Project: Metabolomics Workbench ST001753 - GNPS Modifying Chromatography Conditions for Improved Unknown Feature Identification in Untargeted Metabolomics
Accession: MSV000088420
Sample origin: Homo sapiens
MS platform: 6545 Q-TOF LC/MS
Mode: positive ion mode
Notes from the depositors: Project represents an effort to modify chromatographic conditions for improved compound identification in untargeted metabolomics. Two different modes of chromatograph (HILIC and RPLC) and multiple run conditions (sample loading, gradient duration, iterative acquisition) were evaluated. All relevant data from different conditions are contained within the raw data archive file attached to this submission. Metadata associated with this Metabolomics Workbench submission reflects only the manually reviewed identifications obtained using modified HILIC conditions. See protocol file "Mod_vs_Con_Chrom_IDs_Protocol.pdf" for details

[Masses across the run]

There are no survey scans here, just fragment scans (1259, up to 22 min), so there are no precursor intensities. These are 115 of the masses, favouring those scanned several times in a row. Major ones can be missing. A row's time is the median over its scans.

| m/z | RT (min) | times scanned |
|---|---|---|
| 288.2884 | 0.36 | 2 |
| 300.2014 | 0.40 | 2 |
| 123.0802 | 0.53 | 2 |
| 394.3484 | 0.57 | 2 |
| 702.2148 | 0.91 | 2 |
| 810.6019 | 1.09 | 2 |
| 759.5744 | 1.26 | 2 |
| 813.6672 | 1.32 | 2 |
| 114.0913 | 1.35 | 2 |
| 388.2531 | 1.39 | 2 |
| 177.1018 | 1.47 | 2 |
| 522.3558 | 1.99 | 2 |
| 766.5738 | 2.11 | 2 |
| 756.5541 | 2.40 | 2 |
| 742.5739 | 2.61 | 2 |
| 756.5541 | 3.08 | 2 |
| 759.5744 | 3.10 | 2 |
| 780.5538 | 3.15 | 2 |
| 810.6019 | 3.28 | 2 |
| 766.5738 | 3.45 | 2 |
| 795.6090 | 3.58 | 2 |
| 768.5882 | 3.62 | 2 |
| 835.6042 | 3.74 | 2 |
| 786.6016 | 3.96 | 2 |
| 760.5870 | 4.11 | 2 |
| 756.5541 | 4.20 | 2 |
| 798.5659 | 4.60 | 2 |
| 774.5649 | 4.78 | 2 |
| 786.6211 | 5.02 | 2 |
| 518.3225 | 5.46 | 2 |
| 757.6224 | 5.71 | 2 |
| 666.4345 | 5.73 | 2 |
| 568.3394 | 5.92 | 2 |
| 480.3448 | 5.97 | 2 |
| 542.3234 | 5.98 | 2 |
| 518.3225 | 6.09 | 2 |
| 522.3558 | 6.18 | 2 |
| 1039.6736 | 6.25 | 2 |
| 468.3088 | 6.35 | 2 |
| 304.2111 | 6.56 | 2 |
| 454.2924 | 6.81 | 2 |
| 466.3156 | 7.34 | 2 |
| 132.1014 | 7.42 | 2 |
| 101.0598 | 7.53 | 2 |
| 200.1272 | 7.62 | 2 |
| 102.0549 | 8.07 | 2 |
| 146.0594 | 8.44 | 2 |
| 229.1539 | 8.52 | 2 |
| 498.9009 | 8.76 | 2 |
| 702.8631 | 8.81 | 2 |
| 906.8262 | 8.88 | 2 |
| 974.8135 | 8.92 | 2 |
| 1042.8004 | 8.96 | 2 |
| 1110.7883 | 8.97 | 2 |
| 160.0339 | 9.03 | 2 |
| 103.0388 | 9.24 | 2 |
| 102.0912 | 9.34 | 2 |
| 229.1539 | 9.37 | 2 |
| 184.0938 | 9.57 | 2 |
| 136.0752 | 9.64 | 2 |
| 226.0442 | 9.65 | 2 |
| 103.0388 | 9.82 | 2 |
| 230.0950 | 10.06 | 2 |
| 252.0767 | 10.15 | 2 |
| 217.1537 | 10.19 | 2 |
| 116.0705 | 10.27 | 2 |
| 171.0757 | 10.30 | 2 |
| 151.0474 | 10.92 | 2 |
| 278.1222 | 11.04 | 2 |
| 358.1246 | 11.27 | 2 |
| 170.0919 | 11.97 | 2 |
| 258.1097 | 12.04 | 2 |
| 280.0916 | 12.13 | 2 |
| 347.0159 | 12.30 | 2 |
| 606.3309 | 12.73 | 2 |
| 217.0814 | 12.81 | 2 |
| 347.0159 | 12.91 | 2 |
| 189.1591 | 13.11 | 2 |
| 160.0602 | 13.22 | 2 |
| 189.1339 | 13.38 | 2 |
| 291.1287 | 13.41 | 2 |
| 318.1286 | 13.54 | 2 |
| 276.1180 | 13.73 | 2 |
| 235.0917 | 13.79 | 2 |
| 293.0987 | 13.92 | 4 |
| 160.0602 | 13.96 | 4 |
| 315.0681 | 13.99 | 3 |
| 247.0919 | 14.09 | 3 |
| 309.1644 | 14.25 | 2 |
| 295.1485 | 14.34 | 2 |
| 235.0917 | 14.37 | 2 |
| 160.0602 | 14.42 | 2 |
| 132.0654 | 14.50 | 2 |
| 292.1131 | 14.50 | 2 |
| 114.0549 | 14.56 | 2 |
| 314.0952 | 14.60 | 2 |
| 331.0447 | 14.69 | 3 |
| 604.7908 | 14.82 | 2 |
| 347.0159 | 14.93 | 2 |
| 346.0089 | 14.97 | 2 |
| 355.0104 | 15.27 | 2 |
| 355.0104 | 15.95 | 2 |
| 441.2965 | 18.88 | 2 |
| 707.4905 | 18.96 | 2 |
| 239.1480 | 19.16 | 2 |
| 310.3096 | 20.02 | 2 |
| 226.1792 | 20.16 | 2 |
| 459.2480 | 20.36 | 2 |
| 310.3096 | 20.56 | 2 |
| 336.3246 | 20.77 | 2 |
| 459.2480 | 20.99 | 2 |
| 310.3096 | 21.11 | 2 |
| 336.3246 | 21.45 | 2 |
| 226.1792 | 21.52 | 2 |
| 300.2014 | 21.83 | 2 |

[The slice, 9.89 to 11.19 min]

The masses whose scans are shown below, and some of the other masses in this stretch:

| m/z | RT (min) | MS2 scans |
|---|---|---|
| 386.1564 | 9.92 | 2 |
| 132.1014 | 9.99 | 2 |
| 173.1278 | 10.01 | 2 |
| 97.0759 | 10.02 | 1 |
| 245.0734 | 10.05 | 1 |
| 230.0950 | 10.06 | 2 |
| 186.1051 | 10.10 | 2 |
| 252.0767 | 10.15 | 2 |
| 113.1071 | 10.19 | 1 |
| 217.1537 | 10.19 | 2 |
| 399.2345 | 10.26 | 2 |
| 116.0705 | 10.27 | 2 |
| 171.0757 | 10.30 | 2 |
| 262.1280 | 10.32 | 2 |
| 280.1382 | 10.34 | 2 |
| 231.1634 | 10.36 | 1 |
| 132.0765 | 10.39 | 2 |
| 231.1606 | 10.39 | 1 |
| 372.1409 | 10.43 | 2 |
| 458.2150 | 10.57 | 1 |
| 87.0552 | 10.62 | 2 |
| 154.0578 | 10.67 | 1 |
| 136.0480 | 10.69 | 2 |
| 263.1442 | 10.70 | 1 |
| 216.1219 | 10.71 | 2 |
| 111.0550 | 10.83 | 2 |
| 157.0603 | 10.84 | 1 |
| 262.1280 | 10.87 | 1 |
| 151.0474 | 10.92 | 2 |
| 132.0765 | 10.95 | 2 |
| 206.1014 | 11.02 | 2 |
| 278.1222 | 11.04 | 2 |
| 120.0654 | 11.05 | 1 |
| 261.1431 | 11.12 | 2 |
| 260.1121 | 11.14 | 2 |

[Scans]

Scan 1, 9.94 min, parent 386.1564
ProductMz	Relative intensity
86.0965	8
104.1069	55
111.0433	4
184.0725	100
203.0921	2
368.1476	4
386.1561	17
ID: Fragment formulas: 184.0725 C5H15NO4P+, 104.1069 C5H14NO+. Tentatively the lipid LPC 6:1;O2 (C14H28NO9P, [M+H]+). Estimated probability 0.59.

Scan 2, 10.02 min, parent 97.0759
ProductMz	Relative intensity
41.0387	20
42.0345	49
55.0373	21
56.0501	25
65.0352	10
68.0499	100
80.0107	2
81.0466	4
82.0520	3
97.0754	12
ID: Likely formula C5H8N2 ([M+H]+, ion C5H9N2+). Estimated probability 0.82.

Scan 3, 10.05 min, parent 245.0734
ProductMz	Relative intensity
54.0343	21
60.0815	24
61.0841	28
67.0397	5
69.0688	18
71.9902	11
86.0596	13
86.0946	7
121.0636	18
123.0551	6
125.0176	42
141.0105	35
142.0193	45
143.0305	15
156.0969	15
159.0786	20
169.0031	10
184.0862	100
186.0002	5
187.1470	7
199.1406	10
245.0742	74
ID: By mass alone: 86.0596 C4H8NO+, 60.0815 C3H10N+, 54.0343 C3H4N+. Formula: undetermined. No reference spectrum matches.

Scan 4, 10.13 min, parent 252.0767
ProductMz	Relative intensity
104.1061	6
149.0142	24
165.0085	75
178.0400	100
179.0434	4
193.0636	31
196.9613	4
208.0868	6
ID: Fragments: 208.0868 C8H15N3NaS+, 178.0400 C6H9N3NaS+, 165.0085 C5H6N2NaOS+, 149.0142 C5H6N2NaS+, 104.1061 C5H14NO+. Tentatively Ergothioneine, C[N+](C)(C)C(Cc1cnc([S-])[nH]1)C(=O)O (C9H15N3O2S, [M+Na]+). Estimated probability 0.51. Likely class: Carboxylic acids and derivatives.
Structure candidates for C9H15N3O2S [M+Na]+, most likely first: 0.51 Ergothioneine, C[N+](C)(C)C(Cc1cnc([S-])[nH]1)C(=O)O | 0.49 none of these

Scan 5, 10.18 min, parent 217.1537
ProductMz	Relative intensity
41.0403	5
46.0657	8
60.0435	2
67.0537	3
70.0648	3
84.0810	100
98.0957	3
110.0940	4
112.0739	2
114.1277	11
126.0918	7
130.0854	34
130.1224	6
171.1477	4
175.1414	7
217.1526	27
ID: Peaks explained: 130.1224 C7H16NO+, 130.0854 C6H12NO2+, 126.0918 C7H12NO+, 114.1277 C7H16N+, 84.0810 C5H10N+, 46.0657 C2H8N+. Tentatively N2-acetyl,N6,N6-dimethyllysine, CC(=O)NC(CCCCN(C)C)C(=O)O (C10H20N2O3, [M+H]+). Estimated probability 0.68. Likely class: Carboxylic acids and derivatives.
Structure candidates for C10H20N2O3 [M+H]+, most likely first: 0.68 N2-acetyl,N6,N6-dimethyllysine, CC(=O)NC(CCCCN(C)C)C(=O)O | 0.32 none of these

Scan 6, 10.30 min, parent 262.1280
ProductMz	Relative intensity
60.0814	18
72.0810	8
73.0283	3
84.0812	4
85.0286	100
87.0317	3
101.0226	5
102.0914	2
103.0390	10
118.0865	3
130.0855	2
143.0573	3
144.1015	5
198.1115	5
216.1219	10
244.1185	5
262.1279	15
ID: Fragment formulas: 216.1219 C10H18NO4+, 144.1015 C7H14NO2+, 103.0390 C4H7O3+, 85.0286 C4H5O2+, 72.0810 C4H10N+, 60.0814 C3H10N+. [M+H]+ of CAR 4:1;O2, C11H19NO6 (rule-based lipid annotation).

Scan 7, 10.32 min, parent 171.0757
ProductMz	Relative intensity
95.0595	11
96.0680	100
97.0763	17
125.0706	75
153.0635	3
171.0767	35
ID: Precursor loses CH2O2 to 125.0706, C2H2O3 to 97.0763. Peaks explained: 125.0706 C6H9N2O+, 97.0763 C5H9N2+, 95.0595 C5H7N2+. Tentatively 1-methyl-5-imidazolelactic acid, Cn1cncc1CC(O)C(=O)O (C7H10N2O3, [M+H]+). Estimated probability 0.56. Likely class: Azoles.
Structure candidates for C7H10N2O3 [M+H]+, most likely first: 0.56 1-methyl-5-imidazolelactic acid, Cn1cncc1CC(O)C(=O)O | 0.07 2-hydroxy-3-(1-methylimidazol-4-yl)propanoic acid, Cn1cnc(CC(O)C(=O)O)c1 | 0.37 none of these

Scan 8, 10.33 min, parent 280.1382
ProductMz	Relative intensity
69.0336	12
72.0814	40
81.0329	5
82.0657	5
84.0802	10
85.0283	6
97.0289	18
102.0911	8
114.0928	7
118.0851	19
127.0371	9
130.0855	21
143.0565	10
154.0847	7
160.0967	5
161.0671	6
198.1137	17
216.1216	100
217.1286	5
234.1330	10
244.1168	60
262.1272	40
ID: Fragments: 244.1168 C11H18NO5+, 216.1216 C10H18NO4+. Level 3: related to the [M+H]+ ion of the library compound, CC(C)(C)C(N)C(=O)OCC(=O)C(O)C(O)C(O)CO, with -CH2 (-14.0157 Da). That gives C11H21NO7 ([M+H]+). Suggests one CH2 fewer (demethylated form or lower homolog). The formula is firmer than the structure.

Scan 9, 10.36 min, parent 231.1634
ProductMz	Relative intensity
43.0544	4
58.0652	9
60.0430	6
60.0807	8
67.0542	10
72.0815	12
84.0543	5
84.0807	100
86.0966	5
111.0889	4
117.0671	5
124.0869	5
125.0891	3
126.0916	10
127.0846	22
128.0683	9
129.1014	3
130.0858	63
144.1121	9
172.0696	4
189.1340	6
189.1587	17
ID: By mass alone: 84.0807 C5H10N+, 72.0815 C4H10N+, 67.0542 C5H7+, 60.0807 C3H10N+, 58.0652 C3H8N+. Commonly read as 84.0807 (lysine or pipecolate immonium), though other structures fit. Formula: undetermined. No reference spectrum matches.

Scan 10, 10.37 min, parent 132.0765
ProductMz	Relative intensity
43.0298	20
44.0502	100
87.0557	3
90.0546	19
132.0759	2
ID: C4H9N3O2, seen as [M+H]+; assigned to Creatine, CN(CC(=O)O)C(=N)N. Estimated probability 0.91. Likely class: Carboxylic acids and derivatives.
Structure candidates for C4H9N3O2 [M+H]+, most likely first: 0.91 Creatine, CN(CC(=O)O)C(=N)N | 0.09 none of these

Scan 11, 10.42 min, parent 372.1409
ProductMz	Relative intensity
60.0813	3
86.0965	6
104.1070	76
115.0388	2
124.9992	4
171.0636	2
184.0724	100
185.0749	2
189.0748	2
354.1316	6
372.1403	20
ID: Assigned ions: 354.1316 C13H25NO8P+, 184.0724 C5H15NO4P+, 104.1070 C5H14NO+, 86.0965 C5H12N+. Likely formula C13H26NO9P ([M+H]+, ion C13H27NO9P+). Estimated probability 0.97. Likely class: Glycerophospholipids.

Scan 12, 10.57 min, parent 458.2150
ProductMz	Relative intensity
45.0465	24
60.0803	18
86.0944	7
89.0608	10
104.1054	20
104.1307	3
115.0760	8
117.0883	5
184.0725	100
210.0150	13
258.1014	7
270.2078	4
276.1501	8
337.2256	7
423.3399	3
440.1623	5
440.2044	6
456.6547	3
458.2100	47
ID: By mass alone: 115.0760 C6H11O2+, 60.0803 C3H10N+. Formula: undetermined. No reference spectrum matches.

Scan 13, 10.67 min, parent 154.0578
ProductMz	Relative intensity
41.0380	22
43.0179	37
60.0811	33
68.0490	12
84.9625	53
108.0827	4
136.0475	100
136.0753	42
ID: Precursor loses H2O to 136.0475. Ion formula probably C4H9N3NaO2+. This scan alone may not settle the call. Estimated probability 0.52.
Structure candidates for C4H9N3O2 [M+Na]+, most likely first: 0.25 Creatine, CN(CC(=O)O)C(=N)N | 0.75 none of these

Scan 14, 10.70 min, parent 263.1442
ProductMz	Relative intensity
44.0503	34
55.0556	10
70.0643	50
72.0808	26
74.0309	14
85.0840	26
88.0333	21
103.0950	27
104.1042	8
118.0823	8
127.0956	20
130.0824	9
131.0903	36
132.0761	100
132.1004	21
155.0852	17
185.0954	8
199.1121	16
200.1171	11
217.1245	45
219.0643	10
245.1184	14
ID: Possibly a dimer of the ion at 132.0761. By mass alone: 155.0852 C12H11+, 72.0808 C4H10N+, 44.0503 C2H6N+. Formula: undetermined. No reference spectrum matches.

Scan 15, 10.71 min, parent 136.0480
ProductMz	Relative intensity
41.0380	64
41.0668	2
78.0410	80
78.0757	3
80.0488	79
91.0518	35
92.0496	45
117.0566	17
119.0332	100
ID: Ion formula probably C4H7N3NaO+. This ion alone may not settle the call. Much of the strong signal is not assigned to this ion.

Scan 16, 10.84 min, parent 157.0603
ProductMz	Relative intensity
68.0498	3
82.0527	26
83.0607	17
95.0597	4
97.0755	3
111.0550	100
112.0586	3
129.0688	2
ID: Precursor loses CH2O2 to 111.0550, C2H2O3 to 83.0607. Peaks explained: 111.0550 C5H7N2O+, 83.0607 C4H7N2+. Likely O=C(O)C(O)Cc1c[nH]cn1 (C6H8N2O3, [M+H]+). Estimated probability 0.80. Likely class: Azoles.
Structure candidates for C6H8N2O3 [M+H]+, most likely first: 0.80 O=C(O)C(O)Cc1c[nH]cn1 | 0.20 none of these

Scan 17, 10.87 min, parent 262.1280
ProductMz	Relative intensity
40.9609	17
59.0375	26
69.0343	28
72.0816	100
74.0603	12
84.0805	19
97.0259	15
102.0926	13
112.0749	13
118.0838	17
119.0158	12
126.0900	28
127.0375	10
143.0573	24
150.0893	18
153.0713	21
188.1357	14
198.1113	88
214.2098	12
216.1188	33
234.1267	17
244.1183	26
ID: Assigned product ions: 244.1183 C11H18NO5+, 198.1113 C10H16NO3+, 72.0816 C4H10N+, 69.0343 C4H5O+. Composition C11H20NO6+; not identified further. Estimated probability 1.00. Likely class: Carboxylic acids and derivatives.
Structure candidates for C11H21NO7 [M+H-H2O]+, most likely first: 0.14 N-(1-Deoxy-1-fructosyl)valine, CC(C)C(NCC1(O)OC(CO)C(O)C1O)C(=O)O | 0.10 CC(C)C(NCC(=O)C(O)C(O)C(O)CO)C(=O)O | 0.04 N-(1-deoxy-fructopyranos-1-yl)-valine betaine, CC(C)C(NCC1(O)OCC(O)C(O)C1O)C(=O)O | 0.72 none of these

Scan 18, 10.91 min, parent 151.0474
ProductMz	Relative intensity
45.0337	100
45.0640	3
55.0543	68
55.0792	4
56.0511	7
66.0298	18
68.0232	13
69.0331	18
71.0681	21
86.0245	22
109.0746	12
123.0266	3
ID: By mass alone: 86.0245 C3H4NO2+, 55.0543 C4H7+, 45.0337 C2H5O+. Formula: undetermined. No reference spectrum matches.

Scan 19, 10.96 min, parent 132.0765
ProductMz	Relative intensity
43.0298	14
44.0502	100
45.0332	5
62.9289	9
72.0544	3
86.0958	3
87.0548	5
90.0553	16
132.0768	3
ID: Assigned product ions: 90.0553 C3H8NO2+, 87.0548 C3H7N2O+, 45.0332 C2H5O+, 44.0502 C2H6N+. Likely Creatine, CN(CC(=O)O)C(=N)N (C4H9N3O2, [M+H]+). Estimated probability 0.90. Likely class: Carboxylic acids and derivatives.
Structure candidates for C4H9N3O2 [M+H]+, most likely first: 0.90 Creatine, CN(CC(=O)O)C(=N)N | 0.10 none of these

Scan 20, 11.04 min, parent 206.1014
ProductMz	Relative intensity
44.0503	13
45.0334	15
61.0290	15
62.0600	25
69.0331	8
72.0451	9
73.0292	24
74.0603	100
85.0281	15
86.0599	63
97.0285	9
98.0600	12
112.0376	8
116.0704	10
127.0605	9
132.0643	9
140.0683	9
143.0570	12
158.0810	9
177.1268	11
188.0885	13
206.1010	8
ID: Assigned ions: 86.0599 C4H8NO+, 74.0603 C3H8NO+, 62.0600 C2H8NO+. Composition C8H16NO5+; not identified further. Estimated probability 0.98.

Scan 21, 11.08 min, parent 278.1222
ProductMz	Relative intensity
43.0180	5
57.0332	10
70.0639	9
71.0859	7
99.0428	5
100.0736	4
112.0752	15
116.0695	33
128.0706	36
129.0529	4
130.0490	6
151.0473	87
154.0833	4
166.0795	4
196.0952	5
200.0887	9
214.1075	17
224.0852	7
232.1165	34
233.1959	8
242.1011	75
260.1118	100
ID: Fragment formulas: 260.1118 C11H18NO6+, 242.1011 C11H16NO5+, 232.1165 C10H18NO5+, 128.0706 C6H10NO2+. Likely formula C11H19NO7 ([M+H]+, ion C11H20NO7+). Estimated probability 0.93. Likely class: Carboxylic acids and derivatives.
Structure candidates for C11H19NO7 [M+H]+, most likely first: 0.26 N-(1-Deoxy-1-fructosyl)proline, O=C(O)C1CCCN1CC1(O)OC(CO)C(O)C1O | 0.16 O=C(O)C1CCCN1CC1(O)OCC(O)C(O)C1O | 0.04 O=C(OCC1OC(O)C(O)C(O)C1O)C1CCCN1 | 0.04 O=CC(O)C(O)C(O)C(O)CN1CCCC1C(=O)O (in silico) | 0.50 none of these

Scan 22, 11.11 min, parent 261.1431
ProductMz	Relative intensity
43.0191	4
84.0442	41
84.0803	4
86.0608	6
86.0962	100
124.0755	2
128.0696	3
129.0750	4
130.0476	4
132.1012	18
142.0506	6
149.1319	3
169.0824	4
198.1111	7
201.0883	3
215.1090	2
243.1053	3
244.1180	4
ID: Assigned ions: 198.1111 C10H16NO3+, 132.1012 C6H14NO2+, 86.0962 C5H12N+, 84.0442 C4H6NO+. [M+H]+ of C11H20N2O5. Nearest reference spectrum gamma-Glutamylleucine, CC(C)CC(NC(=O)CCC(N)C(=O)O)C(=O)O; the fit is partial, so an isomer is as likely. (Carboxylic acids and derivatives)

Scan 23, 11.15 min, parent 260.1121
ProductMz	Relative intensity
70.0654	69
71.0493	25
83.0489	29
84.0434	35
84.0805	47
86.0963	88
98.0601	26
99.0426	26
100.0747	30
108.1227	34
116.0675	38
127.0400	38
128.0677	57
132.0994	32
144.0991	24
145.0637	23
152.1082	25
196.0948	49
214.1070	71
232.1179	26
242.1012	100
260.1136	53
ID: Fragments: 242.1012 C11H16NO5+, 214.1070 C10H16NO4+, 86.0963 C5H12N+, 70.0654 C4H8N+. Likely formula C11H17NO6 ([M+H]+, ion C11H18NO6+). Estimated probability 0.82. Likely class: Carboxylic acids and derivatives.

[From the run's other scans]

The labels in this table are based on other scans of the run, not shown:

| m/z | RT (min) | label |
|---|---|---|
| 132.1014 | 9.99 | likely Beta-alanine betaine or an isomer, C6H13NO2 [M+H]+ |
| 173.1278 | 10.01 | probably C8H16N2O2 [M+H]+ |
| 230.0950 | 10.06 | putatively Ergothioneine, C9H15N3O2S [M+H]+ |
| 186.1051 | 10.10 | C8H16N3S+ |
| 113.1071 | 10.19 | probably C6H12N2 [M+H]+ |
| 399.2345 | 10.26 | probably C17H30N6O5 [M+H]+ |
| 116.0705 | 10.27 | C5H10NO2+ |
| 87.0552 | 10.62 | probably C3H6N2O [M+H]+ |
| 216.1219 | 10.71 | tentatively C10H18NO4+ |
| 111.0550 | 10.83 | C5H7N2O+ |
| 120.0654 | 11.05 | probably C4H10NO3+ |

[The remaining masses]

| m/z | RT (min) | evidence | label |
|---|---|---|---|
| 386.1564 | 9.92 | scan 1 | tentatively LPC 6:1;O2, C14H28NO9P [M+H]+ |
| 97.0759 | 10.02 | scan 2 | probably C5H8N2 [M+H]+ |
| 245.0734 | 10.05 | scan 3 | no label |
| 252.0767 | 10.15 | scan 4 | tentatively Ergothioneine, C9H15N3O2S [M+Na]+ |
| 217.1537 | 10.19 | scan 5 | tentatively N2-acetyl,N6,N6-dimethyllysine, C10H20N2O3 [M+H]+ |
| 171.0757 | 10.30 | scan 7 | tentatively 1-methyl-5-imidazolelactic acid, C7H10N2O3 [M+H]+ |
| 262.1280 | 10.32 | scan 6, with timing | CAR 4:1;O2, C11H19NO6 [M+H]+, though it may just be [M+H-H2O]+ of the molecule that gives 280.1382 (C11H21NO7) |
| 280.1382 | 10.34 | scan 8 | probably C11H21NO7 [M+H]+ |
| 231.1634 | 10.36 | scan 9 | no label |
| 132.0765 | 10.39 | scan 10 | Creatine, C4H9N3O2 [M+H]+ |
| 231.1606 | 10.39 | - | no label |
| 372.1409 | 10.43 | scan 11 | probably C13H26NO9P [M+H]+ |
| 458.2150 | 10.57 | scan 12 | no label |
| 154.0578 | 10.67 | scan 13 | tentatively C4H9N3NaO2+ |
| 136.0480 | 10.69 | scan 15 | tentatively C4H7N3NaO+ (the spectrum may be mixed) |
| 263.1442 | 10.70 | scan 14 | no label |
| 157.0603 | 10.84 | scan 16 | likely O=C(O)C(O)Cc1c[nH]cn1, C6H8N2O3 [M+H]+ |
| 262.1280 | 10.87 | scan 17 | C11H20NO6+ |
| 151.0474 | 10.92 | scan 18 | no label |
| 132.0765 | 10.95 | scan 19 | likely Creatine, C4H9N3O2 [M+H]+ |
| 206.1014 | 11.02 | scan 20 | C8H16NO5+ |
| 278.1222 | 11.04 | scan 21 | probably C11H19NO7 [M+H]+ |
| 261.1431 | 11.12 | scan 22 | tentatively gamma-Glutamylleucine or an isomer, C11H20N2O5 [M+H]+ |
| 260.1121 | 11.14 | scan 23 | probably C11H17NO6 [M+H]+ |